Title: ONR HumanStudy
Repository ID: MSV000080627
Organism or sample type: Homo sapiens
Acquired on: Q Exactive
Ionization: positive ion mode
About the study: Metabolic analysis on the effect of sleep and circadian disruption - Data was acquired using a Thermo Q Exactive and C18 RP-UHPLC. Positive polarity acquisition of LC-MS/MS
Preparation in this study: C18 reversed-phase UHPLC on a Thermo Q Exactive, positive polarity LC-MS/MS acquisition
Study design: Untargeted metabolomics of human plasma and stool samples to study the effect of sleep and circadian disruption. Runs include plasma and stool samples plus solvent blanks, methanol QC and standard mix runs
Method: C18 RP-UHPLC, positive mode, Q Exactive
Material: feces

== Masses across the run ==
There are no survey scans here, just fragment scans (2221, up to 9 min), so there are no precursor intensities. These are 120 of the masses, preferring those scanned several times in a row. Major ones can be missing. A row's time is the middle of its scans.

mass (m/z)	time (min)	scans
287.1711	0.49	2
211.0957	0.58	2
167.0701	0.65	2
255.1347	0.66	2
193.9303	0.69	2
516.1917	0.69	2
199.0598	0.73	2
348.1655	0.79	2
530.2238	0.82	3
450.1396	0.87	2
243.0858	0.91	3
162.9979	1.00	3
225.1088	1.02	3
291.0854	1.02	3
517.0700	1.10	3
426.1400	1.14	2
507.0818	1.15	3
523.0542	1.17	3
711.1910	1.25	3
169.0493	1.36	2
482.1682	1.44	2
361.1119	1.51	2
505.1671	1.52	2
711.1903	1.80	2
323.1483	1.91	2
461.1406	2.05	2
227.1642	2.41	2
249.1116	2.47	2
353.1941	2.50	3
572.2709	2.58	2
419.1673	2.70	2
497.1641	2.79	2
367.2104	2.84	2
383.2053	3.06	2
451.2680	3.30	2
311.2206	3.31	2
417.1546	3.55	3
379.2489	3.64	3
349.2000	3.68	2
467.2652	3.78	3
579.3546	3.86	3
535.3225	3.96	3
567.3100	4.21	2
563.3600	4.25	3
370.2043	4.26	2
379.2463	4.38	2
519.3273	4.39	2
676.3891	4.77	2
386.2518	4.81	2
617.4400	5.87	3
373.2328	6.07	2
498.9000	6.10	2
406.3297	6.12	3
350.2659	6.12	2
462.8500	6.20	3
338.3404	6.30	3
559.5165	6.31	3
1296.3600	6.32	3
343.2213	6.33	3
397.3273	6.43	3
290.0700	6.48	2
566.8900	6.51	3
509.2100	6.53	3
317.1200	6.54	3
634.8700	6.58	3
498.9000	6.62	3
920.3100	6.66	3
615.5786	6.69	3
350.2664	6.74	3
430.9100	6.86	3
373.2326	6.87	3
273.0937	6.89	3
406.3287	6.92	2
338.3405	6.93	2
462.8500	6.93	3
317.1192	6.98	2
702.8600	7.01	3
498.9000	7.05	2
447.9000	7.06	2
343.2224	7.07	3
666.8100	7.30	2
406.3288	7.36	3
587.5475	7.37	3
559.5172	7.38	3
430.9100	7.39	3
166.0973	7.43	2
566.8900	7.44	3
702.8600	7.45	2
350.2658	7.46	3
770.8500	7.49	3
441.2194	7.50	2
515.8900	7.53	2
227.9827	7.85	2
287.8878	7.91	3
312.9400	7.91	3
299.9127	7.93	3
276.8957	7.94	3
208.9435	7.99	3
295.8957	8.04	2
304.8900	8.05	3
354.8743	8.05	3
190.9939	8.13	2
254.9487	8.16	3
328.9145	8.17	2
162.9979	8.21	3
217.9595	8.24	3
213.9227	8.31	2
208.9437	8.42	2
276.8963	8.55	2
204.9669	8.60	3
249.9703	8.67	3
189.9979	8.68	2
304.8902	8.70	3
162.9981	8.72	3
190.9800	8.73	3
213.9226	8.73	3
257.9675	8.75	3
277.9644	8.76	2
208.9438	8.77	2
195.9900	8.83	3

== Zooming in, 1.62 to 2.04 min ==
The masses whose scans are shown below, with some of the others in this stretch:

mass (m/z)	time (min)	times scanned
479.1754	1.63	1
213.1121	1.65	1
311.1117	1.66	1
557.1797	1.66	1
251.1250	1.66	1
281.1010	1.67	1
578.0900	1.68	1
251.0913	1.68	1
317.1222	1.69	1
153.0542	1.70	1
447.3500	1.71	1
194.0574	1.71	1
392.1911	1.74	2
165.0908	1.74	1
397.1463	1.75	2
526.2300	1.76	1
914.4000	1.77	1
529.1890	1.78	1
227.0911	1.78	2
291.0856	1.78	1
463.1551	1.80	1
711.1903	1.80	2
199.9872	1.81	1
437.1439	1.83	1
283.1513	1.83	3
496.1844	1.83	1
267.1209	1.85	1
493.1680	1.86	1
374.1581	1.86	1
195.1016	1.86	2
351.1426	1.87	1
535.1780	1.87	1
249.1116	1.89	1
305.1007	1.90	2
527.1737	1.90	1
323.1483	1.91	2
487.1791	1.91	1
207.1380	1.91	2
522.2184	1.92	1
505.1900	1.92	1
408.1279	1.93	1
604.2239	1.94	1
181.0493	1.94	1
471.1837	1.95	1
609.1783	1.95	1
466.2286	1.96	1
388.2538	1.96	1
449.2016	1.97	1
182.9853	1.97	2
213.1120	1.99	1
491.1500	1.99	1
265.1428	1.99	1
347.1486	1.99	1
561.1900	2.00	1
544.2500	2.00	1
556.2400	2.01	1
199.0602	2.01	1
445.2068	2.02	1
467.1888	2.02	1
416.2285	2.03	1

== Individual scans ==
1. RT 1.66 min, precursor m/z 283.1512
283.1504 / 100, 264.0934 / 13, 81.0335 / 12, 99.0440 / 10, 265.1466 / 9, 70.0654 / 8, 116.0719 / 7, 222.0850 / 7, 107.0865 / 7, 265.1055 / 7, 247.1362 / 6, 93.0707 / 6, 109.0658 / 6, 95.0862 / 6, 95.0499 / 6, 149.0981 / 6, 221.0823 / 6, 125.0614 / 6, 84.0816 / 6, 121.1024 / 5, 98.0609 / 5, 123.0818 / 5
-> Fragments with one fitting formula: 123.0818 C8H11O+, 121.1024 C9H13+, 116.0719 C5H10NO2+, 107.0865 C8H11+, 95.0862 C7H11+, 93.0707 C7H9+, 84.0816 C5H10N+, 70.0654 C4H8N+.

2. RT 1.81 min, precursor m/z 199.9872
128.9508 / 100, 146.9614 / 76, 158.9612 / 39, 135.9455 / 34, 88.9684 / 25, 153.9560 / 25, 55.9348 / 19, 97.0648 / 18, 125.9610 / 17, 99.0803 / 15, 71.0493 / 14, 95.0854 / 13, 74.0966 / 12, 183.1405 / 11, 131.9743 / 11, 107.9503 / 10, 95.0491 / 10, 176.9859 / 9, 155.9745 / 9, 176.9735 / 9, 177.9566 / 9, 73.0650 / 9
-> Reads as inorganic or metal-containing ion. Estimated probability 0.80.

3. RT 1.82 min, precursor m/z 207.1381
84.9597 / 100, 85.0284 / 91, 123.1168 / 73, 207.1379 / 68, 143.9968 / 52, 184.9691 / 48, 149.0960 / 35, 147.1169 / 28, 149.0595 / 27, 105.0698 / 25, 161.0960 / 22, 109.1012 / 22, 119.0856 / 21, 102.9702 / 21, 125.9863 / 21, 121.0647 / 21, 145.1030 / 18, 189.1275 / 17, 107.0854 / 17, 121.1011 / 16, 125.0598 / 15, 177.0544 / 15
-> Ion C13H19O2+, likely [M+H]+ of C13H18O2; structure open. Estimated probability 0.86.
Assigned peaks:
85.0284 = C4H5O2+
105.0698 = C8H9+
107.0854 = C8H11+
109.1012 = C8H13+
119.0856 = C9H11+
121.0647 = C8H9O+
121.1011 = C9H13+
123.1168 = C9H15+
125.0598 = C7H9O2+
147.1169 = C11H15+
149.0595 = C9H9O2+
149.0960 = C10H13O+
161.0960 = C11H13O+
189.1275 = C13H17O+
207.1379 = C13H19O2+ precursor

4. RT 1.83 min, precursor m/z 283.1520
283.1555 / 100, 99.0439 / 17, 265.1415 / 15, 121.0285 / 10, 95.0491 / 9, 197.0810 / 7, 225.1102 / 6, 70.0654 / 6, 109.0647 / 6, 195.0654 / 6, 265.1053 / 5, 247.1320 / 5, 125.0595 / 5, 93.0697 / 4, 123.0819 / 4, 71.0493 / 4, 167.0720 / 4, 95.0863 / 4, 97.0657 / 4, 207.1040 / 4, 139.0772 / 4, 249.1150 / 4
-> Precursor loses H2O to 265.1415, 2 H2O to 247.1320. Fragments with one fitting formula: 97.0657 C6H9O+, 95.0863 C7H11+, 70.0654 C4H8N+.

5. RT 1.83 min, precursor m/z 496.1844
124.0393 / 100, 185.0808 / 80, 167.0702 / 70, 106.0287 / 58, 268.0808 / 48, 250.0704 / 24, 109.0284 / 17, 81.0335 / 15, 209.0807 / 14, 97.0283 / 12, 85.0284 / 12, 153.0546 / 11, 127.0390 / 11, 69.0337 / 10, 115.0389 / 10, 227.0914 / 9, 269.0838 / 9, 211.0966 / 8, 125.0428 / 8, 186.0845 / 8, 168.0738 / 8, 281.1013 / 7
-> Fragments with one fitting formula: 115.0389 C5H7O3+, 85.0284 C4H5O2+.

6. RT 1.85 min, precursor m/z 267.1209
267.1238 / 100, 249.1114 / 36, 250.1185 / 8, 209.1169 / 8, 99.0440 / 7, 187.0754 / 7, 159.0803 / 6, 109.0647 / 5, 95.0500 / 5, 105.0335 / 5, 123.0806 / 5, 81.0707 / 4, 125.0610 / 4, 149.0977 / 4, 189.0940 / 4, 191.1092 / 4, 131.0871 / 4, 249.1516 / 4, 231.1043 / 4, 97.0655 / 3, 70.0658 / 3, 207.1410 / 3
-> Tentative composition C14H19O5+. Estimated probability 0.59.
Assigned peaks:
81.0707 = C6H9+
95.0500 = C6H7O+
97.0655 = C6H9O+
99.0440 = C5H7O2+
105.0335 = C7H5O+
109.0647 = C7H9O+
123.0806 = C8H11O+
125.0610 = C7H9O2+
159.0803 = C11H11O+
187.0754 = C12H11O2+
209.1169 = C12H17O3+
249.1114 = C14H17O4+
267.1238 = C14H19O5+ precursor

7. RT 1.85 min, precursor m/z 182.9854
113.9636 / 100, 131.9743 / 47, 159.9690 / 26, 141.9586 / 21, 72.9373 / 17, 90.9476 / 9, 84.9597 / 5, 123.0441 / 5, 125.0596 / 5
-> Reads as inorganic or metal-containing ion. Estimated probability 0.80.

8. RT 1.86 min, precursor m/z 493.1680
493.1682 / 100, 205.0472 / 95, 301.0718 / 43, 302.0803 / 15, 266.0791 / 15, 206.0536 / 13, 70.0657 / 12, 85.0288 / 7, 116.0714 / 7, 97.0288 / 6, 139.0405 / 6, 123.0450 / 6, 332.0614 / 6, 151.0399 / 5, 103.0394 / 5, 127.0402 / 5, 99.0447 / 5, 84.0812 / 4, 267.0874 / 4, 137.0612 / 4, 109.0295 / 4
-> Fragments with one fitting formula: 123.0450 C7H7O2+, 116.0714 C5H10NO2+, 85.0288 C4H5O2+, 70.0657 C4H8N+. Tentative formulas, best first: C19H29N2O13+ 0.09.

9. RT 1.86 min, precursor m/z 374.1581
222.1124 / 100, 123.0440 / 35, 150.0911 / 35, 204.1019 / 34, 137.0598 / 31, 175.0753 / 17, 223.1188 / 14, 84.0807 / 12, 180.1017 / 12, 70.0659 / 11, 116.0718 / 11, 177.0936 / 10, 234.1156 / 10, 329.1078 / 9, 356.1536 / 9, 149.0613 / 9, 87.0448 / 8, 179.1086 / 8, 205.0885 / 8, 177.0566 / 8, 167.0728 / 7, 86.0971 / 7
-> Ion C20H24NO6+, likely [M+H]+ of C20H23NO6; structure open. Estimated probability 0.89.
Assigned peaks:
70.0659 = C4H8N+
84.0807 = C5H10N+
86.0971 = C5H12N+
87.0448 = C4H7O2+
116.0718 = C5H10NO2+
123.0440 = C7H7O2+
137.0598 = C8H9O2+
150.0911 = C9H12NO+
175.0753 = C11H11O2+
180.1017 = C10H14NO2+
204.1019 = C12H14NO2+
222.1124 = C12H16NO3+

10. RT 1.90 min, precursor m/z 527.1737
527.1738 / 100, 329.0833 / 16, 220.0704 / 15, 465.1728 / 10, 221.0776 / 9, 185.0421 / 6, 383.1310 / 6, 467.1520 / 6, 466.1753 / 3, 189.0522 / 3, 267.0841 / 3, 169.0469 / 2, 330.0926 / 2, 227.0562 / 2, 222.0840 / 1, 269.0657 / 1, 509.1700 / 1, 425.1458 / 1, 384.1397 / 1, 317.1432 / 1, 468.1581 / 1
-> Ion C22H32NaO13+, likely [M+Na]+ of C22H32O13; structure open. Estimated probability 0.99. Likely class: Saccharolipids.
Possible structures for C22H32O13 [M+Na]+ (probability):
COc1cc(CCO)cc(OC)c1OC1OC(COC(=O)CC(C)(O)CC(=O)O)C(O)C(O)C1O (in silico) (0.10)
COc1cc(CC(O)CO)ccc1OC1OC(COC(=O)CC(C)(O)CC(=O)O)C(O)C(O)C1O (in silico) (0.04)
none of these (0.86)
Assigned peaks:
169.0469 = C6H10NaO4+
185.0421 = C6H10NaO5+
189.0522 = C9H10NaO3+
221.0776 = C10H14NaO4+
227.0562 = C10H11O6+
269.0657 = C12H13O7+
317.1432 = C11H25O10+
329.0833 = C12H18NaO9+
425.1458 = C20H25O10+
465.1728 = C21H30NaO10+
467.1520 = C20H28NaO11+
527.1738 = C22H32NaO13+ precursor

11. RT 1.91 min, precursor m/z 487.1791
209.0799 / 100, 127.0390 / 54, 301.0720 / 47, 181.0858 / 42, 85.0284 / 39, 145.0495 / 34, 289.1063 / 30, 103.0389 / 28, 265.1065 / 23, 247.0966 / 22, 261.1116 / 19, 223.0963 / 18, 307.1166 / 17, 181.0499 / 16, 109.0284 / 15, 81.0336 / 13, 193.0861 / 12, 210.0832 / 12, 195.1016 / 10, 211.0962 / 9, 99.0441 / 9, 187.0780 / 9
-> The ion is C22H31O12+. Estimated probability 0.98.
Assigned peaks:
81.0336 = C5H5O+
85.0284 = C4H5O2+
99.0441 = C5H7O2+
103.0389 = C4H7O3+
109.0284 = C6H5O2+
127.0390 = C6H7O3+
145.0495 = C6H9O4+
181.0499 = C9H9O4+
181.0858 = C10H13O3+
193.0861 = C11H13O3+
195.1016 = C11H15O3+
209.0799 = C11H13O4+
211.0962 = C11H15O4+
223.0963 = C12H15O4+
247.0966 = C14H15O4+
261.1116 = C15H17O4+
265.1065 = C14H17O5+
289.1063 = C16H17O5+
307.1166 = C16H19O6+

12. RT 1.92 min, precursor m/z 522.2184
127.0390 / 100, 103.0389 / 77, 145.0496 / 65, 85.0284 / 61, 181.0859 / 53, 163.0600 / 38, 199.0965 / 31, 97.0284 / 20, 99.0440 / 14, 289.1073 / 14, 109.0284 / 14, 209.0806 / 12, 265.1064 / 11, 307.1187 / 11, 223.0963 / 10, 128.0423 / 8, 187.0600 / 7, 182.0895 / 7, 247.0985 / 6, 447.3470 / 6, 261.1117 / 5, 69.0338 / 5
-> Comes out with scan 10, and together they fit one molecule, C22H32O13, as [M+Na]+ there and [M+NH4]+ here. The ion is then C22H36NO13+.
Assigned peaks:
69.0338 = C4H5O+
85.0284 = C4H5O2+
97.0284 = C5H5O2+
99.0440 = C5H7O2+
103.0389 = C4H7O3+
109.0284 = C6H5O2+
127.0390 = C6H7O3+
145.0496 = C6H9O4+
163.0600 = C6H11O5+
181.0859 = C10H13O3+
187.0600 = C8H11O5+
199.0965 = C10H15O4+
209.0806 = C11H13O4+
223.0963 = C12H15O4+
261.1117 = C15H17O4+
265.1064 = C14H17O5+

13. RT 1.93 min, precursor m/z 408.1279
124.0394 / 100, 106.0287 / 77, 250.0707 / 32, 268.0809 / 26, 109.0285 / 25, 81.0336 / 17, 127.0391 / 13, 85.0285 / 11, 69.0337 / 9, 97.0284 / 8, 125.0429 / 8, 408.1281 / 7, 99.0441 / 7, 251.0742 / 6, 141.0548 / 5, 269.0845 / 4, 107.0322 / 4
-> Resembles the [M+H]+ spectrum of Poliothrysoside (O=C(OCC1OC(Oc2ccc(O)cc2CO)C(O)C(O)C1O)c1ccccc1, m/z 407.1337); the precursor differs by +N -CH. Likely C19H21NO9, observed as [M+H]+. Treat the relationship as a lead only.
Assigned peaks:
81.0336 = C5H5O+
85.0285 = C4H5O2+
97.0284 = C5H5O2+
106.0287 = C6H4NO+
109.0285 = C6H5O2+
124.0394 = C6H6NO2+
127.0391 = C6H7O3+
141.0548 = C7H9O3+
250.0707 = C12H12NO5+
268.0809 = C12H14NO6+
408.1281 = C19H22NO9+ precursor

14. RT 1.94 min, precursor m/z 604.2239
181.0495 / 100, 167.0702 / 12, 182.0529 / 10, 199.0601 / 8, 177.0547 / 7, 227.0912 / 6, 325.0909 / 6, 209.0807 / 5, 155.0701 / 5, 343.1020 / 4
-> Ion C26H38NO15+, likely [M+NH4]+ of C26H34O15; structure open. Estimated probability 1.00. Likely class: Tannins.
Possible structures for C26H34O15 [M+NH4]+ (probability):
COc1cc(C(=O)OCC2OC(OC(CO)C(O)c3cc(OC)c(O)c(OC)c3)C(O)C(O)C2O)cc(OC)c1O (0.45)
COc1cc(C(=O)OCC2OC(Oc3c(OC)cc(C(O)C(O)CO)cc3OC)C(O)C(O)C2O)cc(OC)c1O (in silico) (0.10)
none of these (0.45)
Assigned peaks:
155.0701 = C8H11O3+
167.0702 = C9H11O3+
177.0547 = C10H9O3+
181.0495 = C9H9O4+
199.0601 = C9H11O5+
209.0807 = C11H13O4+
227.0912 = C11H15O5+
325.0909 = C15H17O8+
343.1020 = C15H19O9+

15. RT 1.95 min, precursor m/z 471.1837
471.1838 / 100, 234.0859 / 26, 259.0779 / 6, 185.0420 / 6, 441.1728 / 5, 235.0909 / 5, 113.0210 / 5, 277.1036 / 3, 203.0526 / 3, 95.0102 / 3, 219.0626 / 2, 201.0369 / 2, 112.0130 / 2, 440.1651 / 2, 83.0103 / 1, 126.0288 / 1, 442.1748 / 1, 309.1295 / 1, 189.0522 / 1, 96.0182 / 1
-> Ion C20H32NaO11+, likely [M+Na]+ of C20H32O11; structure open. Estimated probability 1.00. Likely class: Benzene and substituted derivatives.
Possible structures for C20H32O11 [M+Na]+ (probability):
COc1cc(CCCO)cc(OC)c1OC(CO)COC1OC(CO)C(O)C(O)C1O (in silico) (0.19)
COc1cc(OC(CO)COC2OC(CO)C(O)C(O)C2O)c(OC)cc1CCCO (0.13)
none of these (0.68)
Assigned peaks:
83.0103 = C2H4NaO2+
95.0102 = C3H4NaO2+
113.0210 = C3H6NaO3+
185.0420 = C6H10NaO5+
189.0522 = C9H10NaO3+
201.0369 = C6H10NaO6+
203.0526 = C6H12NaO6+
219.0626 = C10H12NaO4+
259.0779 = C9H16NaO7+
277.1036 = C13H18NaO5+
309.1295 = C14H22NaO6+
441.1728 = C19H30NaO10+
471.1838 = C20H32NaO11+ precursor

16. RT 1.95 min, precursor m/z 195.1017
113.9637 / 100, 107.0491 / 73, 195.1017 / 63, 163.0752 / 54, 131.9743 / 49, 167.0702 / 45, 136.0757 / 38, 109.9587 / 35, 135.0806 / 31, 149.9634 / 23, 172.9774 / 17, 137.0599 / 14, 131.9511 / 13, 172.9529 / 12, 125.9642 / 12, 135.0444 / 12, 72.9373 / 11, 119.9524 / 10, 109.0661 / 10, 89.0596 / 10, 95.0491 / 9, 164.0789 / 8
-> Tentative composition C11H15O3+.

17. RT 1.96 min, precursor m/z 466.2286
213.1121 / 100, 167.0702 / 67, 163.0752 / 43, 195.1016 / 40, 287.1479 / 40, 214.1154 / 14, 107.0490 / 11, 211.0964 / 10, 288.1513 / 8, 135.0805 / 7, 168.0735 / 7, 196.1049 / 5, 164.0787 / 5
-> Elutes with scan 15, and together they fit one molecule, C20H32O11, as [M+Na]+ there and [M+NH4]+ here. The ion is then C20H36NO11+.
Possible structures for C20H32O11 [M+NH4]+ (probability):
COc1cc(CCCO)cc(OC)c1OC(CO)COC1OC(CO)C(O)C(O)C1O (in silico) (0.14)
COc1cc(OC(CO)COC2OC(CO)C(O)C(O)C2O)c(OC)cc1CCCO (0.06)
none of these (0.80)
Assigned peaks:
107.0490 = C7H7O+
135.0805 = C9H11O+
163.0752 = C10H11O2+
167.0702 = C9H11O3+
195.1016 = C11H15O3+
211.0964 = C11H15O4+
213.1121 = C11H17O4+
287.1479 = C14H23O6+

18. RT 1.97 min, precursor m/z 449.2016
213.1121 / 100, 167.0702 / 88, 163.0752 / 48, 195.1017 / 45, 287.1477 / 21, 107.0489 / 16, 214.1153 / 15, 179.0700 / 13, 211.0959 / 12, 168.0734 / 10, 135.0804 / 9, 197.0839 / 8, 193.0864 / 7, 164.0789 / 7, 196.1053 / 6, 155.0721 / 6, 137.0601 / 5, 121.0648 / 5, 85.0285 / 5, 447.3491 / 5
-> Elutes with scan 15, and together they fit one molecule, C20H32O11, as [M+Na]+ there and [M+H]+ here. That would make the ion C20H33O11+.
Possible structures for C20H32O11 [M+H]+ (probability):
COc1cc(CCCO)cc(OC)c1OC(CO)COC1OC(CO)C(O)C(O)C1O (in silico) (0.08)
COc1cc(OC(CO)COC2OC(CO)C(O)C(O)C2O)c(OC)cc1CCCO (0.04)
none of these (0.88)
Assigned peaks:
85.0285 = C4H5O2+
107.0489 = C7H7O+
121.0648 = C8H9O+
135.0804 = C9H11O+
137.0601 = C8H9O2+
163.0752 = C10H11O2+
167.0702 = C9H11O3+
179.0700 = C10H11O3+
193.0864 = C11H13O3+
195.1017 = C11H15O3+
211.0959 = C11H15O4+
213.1121 = C11H17O4+
287.1477 = C14H23O6+

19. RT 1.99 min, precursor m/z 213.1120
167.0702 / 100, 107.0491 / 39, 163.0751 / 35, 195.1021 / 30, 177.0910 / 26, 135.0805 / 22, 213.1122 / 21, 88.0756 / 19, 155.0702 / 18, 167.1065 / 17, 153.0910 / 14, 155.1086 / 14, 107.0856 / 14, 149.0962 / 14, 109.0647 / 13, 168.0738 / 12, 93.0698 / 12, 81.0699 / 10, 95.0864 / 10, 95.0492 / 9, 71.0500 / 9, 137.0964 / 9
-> Ion C11H17O4+, likely [M+H]+ of C11H16O4; structure open. Estimated probability 0.95. Likely class: Phenols.
Possible structures for C11H16O4 [M+H]+ (probability):
4-(3-hydroxypropyl)-2,6-dimethoxyphenol, COc1cc(CCCO)cc(OC)c1O (0.12)
none of these (0.88)
Assigned peaks:
71.0500 = C4H7O+
81.0699 = C6H9+
93.0698 = C7H9+
95.0492 = C6H7O+
95.0864 = C7H11+
107.0491 = C7H7O+
107.0856 = C8H11+
109.0647 = C7H9O+
135.0805 = C9H11O+
137.0964 = C9H13O+
149.0962 = C10H13O+
153.0910 = C9H13O2+
155.0702 = C8H11O3+
163.0751 = C10H11O2+
167.0702 = C9H11O3+
167.1065 = C10H15O2+
177.0910 = C11H13O2+
195.1021 = C11H15O3+
213.1122 = C11H17O4+ precursor

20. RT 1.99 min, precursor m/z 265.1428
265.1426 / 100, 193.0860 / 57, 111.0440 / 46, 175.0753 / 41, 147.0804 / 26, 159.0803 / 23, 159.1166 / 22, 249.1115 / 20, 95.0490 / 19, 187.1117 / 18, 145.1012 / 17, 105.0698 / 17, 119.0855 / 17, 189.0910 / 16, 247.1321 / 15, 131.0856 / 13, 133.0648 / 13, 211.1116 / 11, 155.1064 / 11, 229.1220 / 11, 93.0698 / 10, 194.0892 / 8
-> The ion is C15H21O4+. Estimated probability 1.00.
Assigned peaks:
93.0698 = C7H9+
95.0490 = C6H7O+
105.0698 = C8H9+
111.0440 = C6H7O2+
119.0855 = C9H11+
131.0856 = C10H11+
133.0648 = C9H9O+
145.1012 = C11H13+
147.0804 = C10H11O+
155.1064 = C9H15O2+
159.0803 = C11H11O+
159.1166 = C12H15+
175.0753 = C11H11O2+
187.1117 = C13H15O+
189.0910 = C12H13O2+
193.0860 = C11H13O3+
211.1116 = C15H15O+
229.1220 = C15H17O2+
247.1321 = C15H19O3+
249.1115 = C14H17O4+
265.1426 = C15H21O4+ precursor

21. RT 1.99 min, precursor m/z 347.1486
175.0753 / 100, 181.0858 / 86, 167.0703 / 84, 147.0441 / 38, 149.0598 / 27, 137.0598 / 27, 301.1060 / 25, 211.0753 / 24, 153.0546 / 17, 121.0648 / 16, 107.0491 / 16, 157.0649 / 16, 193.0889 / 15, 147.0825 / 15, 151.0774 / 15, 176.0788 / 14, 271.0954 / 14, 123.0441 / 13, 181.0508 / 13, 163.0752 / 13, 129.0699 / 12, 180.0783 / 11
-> Ion C19H23O6+, likely [M+H]+ of C19H22O6; structure open. Estimated probability 0.98.
Assigned peaks:
107.0491 = C7H7O+
121.0648 = C8H9O+
123.0441 = C7H7O2+
129.0699 = C10H9+
137.0598 = C8H9O2+
147.0441 = C9H7O2+
149.0598 = C9H9O2+
153.0546 = C8H9O3+
157.0649 = C11H9O+
163.0752 = C10H11O2+
167.0703 = C9H11O3+
175.0753 = C11H11O2+
181.0508 = C9H9O4+
181.0858 = C10H13O3+
211.0753 = C14H11O2+
271.0954 = C16H15O4+
301.1060 = C17H17O5+

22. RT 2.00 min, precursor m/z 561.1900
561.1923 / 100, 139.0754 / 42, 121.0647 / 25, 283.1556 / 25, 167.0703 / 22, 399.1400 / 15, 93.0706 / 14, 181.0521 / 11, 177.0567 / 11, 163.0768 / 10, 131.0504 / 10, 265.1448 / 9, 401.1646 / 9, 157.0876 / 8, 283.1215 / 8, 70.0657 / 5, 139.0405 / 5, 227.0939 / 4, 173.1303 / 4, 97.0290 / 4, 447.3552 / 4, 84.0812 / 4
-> Precursor loses C6H10O5 to 399.1400. Fragments with one fitting formula: 93.0706 C7H9+, 84.0812 C5H10N+, 70.0657 C4H8N+. Tentative formulas, best first: C21H34N2NaO14+ 0.10.

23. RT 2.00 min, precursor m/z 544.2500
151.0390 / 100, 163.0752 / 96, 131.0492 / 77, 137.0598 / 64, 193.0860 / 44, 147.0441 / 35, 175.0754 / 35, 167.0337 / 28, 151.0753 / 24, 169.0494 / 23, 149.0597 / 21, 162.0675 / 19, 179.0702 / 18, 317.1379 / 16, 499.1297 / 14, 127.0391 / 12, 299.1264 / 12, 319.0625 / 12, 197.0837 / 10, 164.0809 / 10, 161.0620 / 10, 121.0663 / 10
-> Unassigned.

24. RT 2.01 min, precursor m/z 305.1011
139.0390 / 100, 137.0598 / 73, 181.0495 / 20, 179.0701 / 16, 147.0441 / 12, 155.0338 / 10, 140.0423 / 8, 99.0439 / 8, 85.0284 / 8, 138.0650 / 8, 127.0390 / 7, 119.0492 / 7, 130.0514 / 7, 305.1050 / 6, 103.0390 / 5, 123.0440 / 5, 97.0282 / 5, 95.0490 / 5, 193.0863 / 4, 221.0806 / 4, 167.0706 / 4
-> Tentatively Symplocosidin, COc1cc(C2Oc3cc(O)cc(O)c3CC2O)ccc1O (C16H16O6, [M+H]+). Estimated probability 0.54. Likely class: Flavonoids.
Possible structures for C16H16O6 [M+H]+ (probability):
Symplocosidin, COc1cc(C2Oc3cc(O)cc(O)c3CC2O)ccc1O (0.54)
4'-O-Methylcatechin, COc1ccc(C2Oc3cc(O)cc(O)c3CC2O)cc1O (0.10)
none of these (0.36)
Assigned peaks:
85.0284 = C4H5O2+
95.0490 = C6H7O+
97.0282 = C5H5O2+
99.0439 = C5H7O2+
103.0390 = C4H7O3+
119.0492 = C8H7O+
123.0440 = C7H7O2+
127.0390 = C6H7O3+
137.0598 = C8H9O2+
139.0390 = C7H7O3+
147.0441 = C9H7O2+
155.0338 = C7H7O4+
167.0706 = C9H11O3+
179.0701 = C10H11O3+
181.0495 = C9H9O4+
193.0863 = C11H13O3+
221.0806 = C12H13O4+
305.1050 = C16H17O6+ precursor

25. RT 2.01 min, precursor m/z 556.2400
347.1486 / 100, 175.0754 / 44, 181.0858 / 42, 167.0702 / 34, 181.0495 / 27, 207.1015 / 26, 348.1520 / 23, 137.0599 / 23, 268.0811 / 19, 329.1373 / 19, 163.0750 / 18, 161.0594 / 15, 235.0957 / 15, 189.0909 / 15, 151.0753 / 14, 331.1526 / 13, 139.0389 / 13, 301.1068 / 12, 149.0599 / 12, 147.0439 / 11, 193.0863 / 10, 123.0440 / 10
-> Ion C26H38NO12+, likely [M+NH4]+ of C26H34O12; structure open. Estimated probability 0.96. Likely class: 2-arylbenzofuran flavonoids.
Assigned peaks:
123.0440 = C7H7O2+
137.0599 = C8H9O2+
139.0389 = C7H7O3+
147.0439 = C9H7O2+
149.0599 = C9H9O2+
151.0753 = C9H11O2+
161.0594 = C10H9O2+
163.0750 = C10H11O2+
167.0702 = C9H11O3+
175.0754 = C11H11O2+
181.0495 = C9H9O4+
181.0858 = C10H13O3+
189.0909 = C12H13O2+
193.0863 = C11H13O3+
207.1015 = C12H15O3+
235.0957 = C13H15O4+
268.0811 = C12H14NO6+
301.1068 = C17H17O5+
329.1373 = C19H21O5+
331.1526 = C19H23O5+
347.1486 = C19H23O6+

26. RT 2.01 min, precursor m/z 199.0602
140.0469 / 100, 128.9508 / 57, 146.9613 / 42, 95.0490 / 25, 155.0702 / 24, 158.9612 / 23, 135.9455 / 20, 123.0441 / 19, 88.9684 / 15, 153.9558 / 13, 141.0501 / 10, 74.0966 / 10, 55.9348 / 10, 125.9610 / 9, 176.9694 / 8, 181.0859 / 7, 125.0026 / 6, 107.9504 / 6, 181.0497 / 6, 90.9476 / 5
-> Ion C9H11O5+, likely [M+H]+ of C9H10O5; structure open. Some main peaks are unassigned, so the spectrum may be mixed.

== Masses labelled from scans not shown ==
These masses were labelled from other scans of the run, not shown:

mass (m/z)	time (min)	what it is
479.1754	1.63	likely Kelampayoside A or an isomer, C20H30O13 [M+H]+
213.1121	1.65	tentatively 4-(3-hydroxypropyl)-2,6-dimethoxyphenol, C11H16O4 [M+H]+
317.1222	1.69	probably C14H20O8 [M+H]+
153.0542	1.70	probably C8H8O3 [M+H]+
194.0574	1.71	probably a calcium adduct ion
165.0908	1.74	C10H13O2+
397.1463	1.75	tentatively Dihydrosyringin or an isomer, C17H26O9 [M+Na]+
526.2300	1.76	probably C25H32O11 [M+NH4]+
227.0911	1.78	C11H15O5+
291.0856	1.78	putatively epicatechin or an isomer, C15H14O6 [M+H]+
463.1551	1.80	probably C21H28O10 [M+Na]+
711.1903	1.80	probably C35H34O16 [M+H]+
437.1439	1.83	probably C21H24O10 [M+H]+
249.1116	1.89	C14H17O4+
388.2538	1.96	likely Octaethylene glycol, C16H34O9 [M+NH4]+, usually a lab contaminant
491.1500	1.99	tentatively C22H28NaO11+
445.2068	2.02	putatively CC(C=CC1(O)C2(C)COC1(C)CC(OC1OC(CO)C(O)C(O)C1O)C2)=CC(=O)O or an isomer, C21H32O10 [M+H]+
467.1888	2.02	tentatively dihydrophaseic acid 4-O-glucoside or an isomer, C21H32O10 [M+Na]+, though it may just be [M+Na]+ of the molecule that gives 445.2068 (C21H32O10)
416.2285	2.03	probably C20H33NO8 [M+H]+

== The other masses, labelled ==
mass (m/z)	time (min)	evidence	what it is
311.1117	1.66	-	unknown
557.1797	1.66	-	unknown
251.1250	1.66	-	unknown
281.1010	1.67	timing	probably [M+H-2H2O]+ of the molecule that gives 317.1222 (C14H20O8)
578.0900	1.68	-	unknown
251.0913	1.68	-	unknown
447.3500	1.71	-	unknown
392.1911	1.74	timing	probably [M+NH4]+ of the molecule that gives 397.1463 (tentatively Dihydrosyringin or an isomer)
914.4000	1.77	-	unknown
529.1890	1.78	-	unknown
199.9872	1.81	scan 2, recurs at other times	probably an inorganic or metal-containing ion (perhaps background, or a peak's tail)
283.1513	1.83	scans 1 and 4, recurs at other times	unknown (perhaps background, or a peak's tail)
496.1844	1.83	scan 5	unknown
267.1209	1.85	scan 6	tentatively C14H19O5+
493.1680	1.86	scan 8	unknown
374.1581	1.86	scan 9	probably C20H23NO6 [M+H]+
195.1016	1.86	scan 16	tentatively C11H15O3+
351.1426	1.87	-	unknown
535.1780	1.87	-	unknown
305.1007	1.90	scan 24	tentatively Symplocosidin, C16H16O6 [M+H]+
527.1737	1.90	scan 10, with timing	probably [M+Na]+ of the molecule that gives 522.2184 (C22H32O13)
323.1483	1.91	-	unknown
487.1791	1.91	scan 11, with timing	probably [M+H-H2O]+ of the molecule that gives 522.2184 (C22H32O13)
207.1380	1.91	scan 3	probably C13H18O2 [M+H]+
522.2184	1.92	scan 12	probably C22H32O13 [M+NH4]+
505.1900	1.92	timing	probably [M+H]+ of the molecule that gives 522.2184 (C22H32O13)
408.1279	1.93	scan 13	probably C19H21NO9 [M+H]+
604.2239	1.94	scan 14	probably C26H34O15 [M+NH4]+
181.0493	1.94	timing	probably [M+H-H2O]+ of the molecule that gives 199.0602 (C9H10O5)
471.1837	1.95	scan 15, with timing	probably [M+Na]+ of the molecule that gives 449.2016 (C20H32O11)
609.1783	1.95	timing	probably [M+Na]+ of the molecule that gives 604.2239 (C26H34O15)
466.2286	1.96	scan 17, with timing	probably [M+NH4]+ of the molecule that gives 449.2016 (C20H32O11)
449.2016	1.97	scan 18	probably C20H32O11 [M+H]+
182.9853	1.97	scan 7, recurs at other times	probably an inorganic or metal-containing ion (perhaps background, or a peak's tail)
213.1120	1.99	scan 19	probably C11H16O4 [M+H]+
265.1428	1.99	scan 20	C15H21O4+
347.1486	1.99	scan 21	probably C19H22O6 [M+H]+
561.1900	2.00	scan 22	unknown
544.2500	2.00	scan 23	unknown
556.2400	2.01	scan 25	probably C26H34O12 [M+NH4]+
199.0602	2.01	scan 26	probably C9H10O5 [M+H]+ (the spectrum may be mixed)

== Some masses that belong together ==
- At 1.69 min, 2 masses probably come from one molecule, C14H20O8: 317.1222 [M+H]+ and 281.1010 [M+H-2H2O]+.
- At 1.75 min, 2 masses probably come from one molecule, tentatively Dihydrosyringin or an isomer (C17H26O9): 397.1463 [M+Na]+ and 392.1911 [M+NH4]+.
- At 1.92 min, 4 masses probably come from one molecule, C22H32O13: 522.2184 [M+NH4]+, 505.1900 [M+H]+, 527.1737 [M+Na]+ and 487.1791 [M+H-H2O]+.
- At 1.94 min, 2 masses probably come from one molecule, C26H34O15: 604.2239 [M+NH4]+ and 609.1783 [M+Na]+.
- At 1.97 min, 3 masses probably come from one molecule, C20H32O11: 449.2016 [M+H]+, 471.1837 [M+Na]+ and 466.2286 [M+NH4]+.
- At 2.01 min, 2 masses probably come from one molecule, C9H10O5: 199.0602 [M+H]+ and 181.0493 [M+H-H2O]+.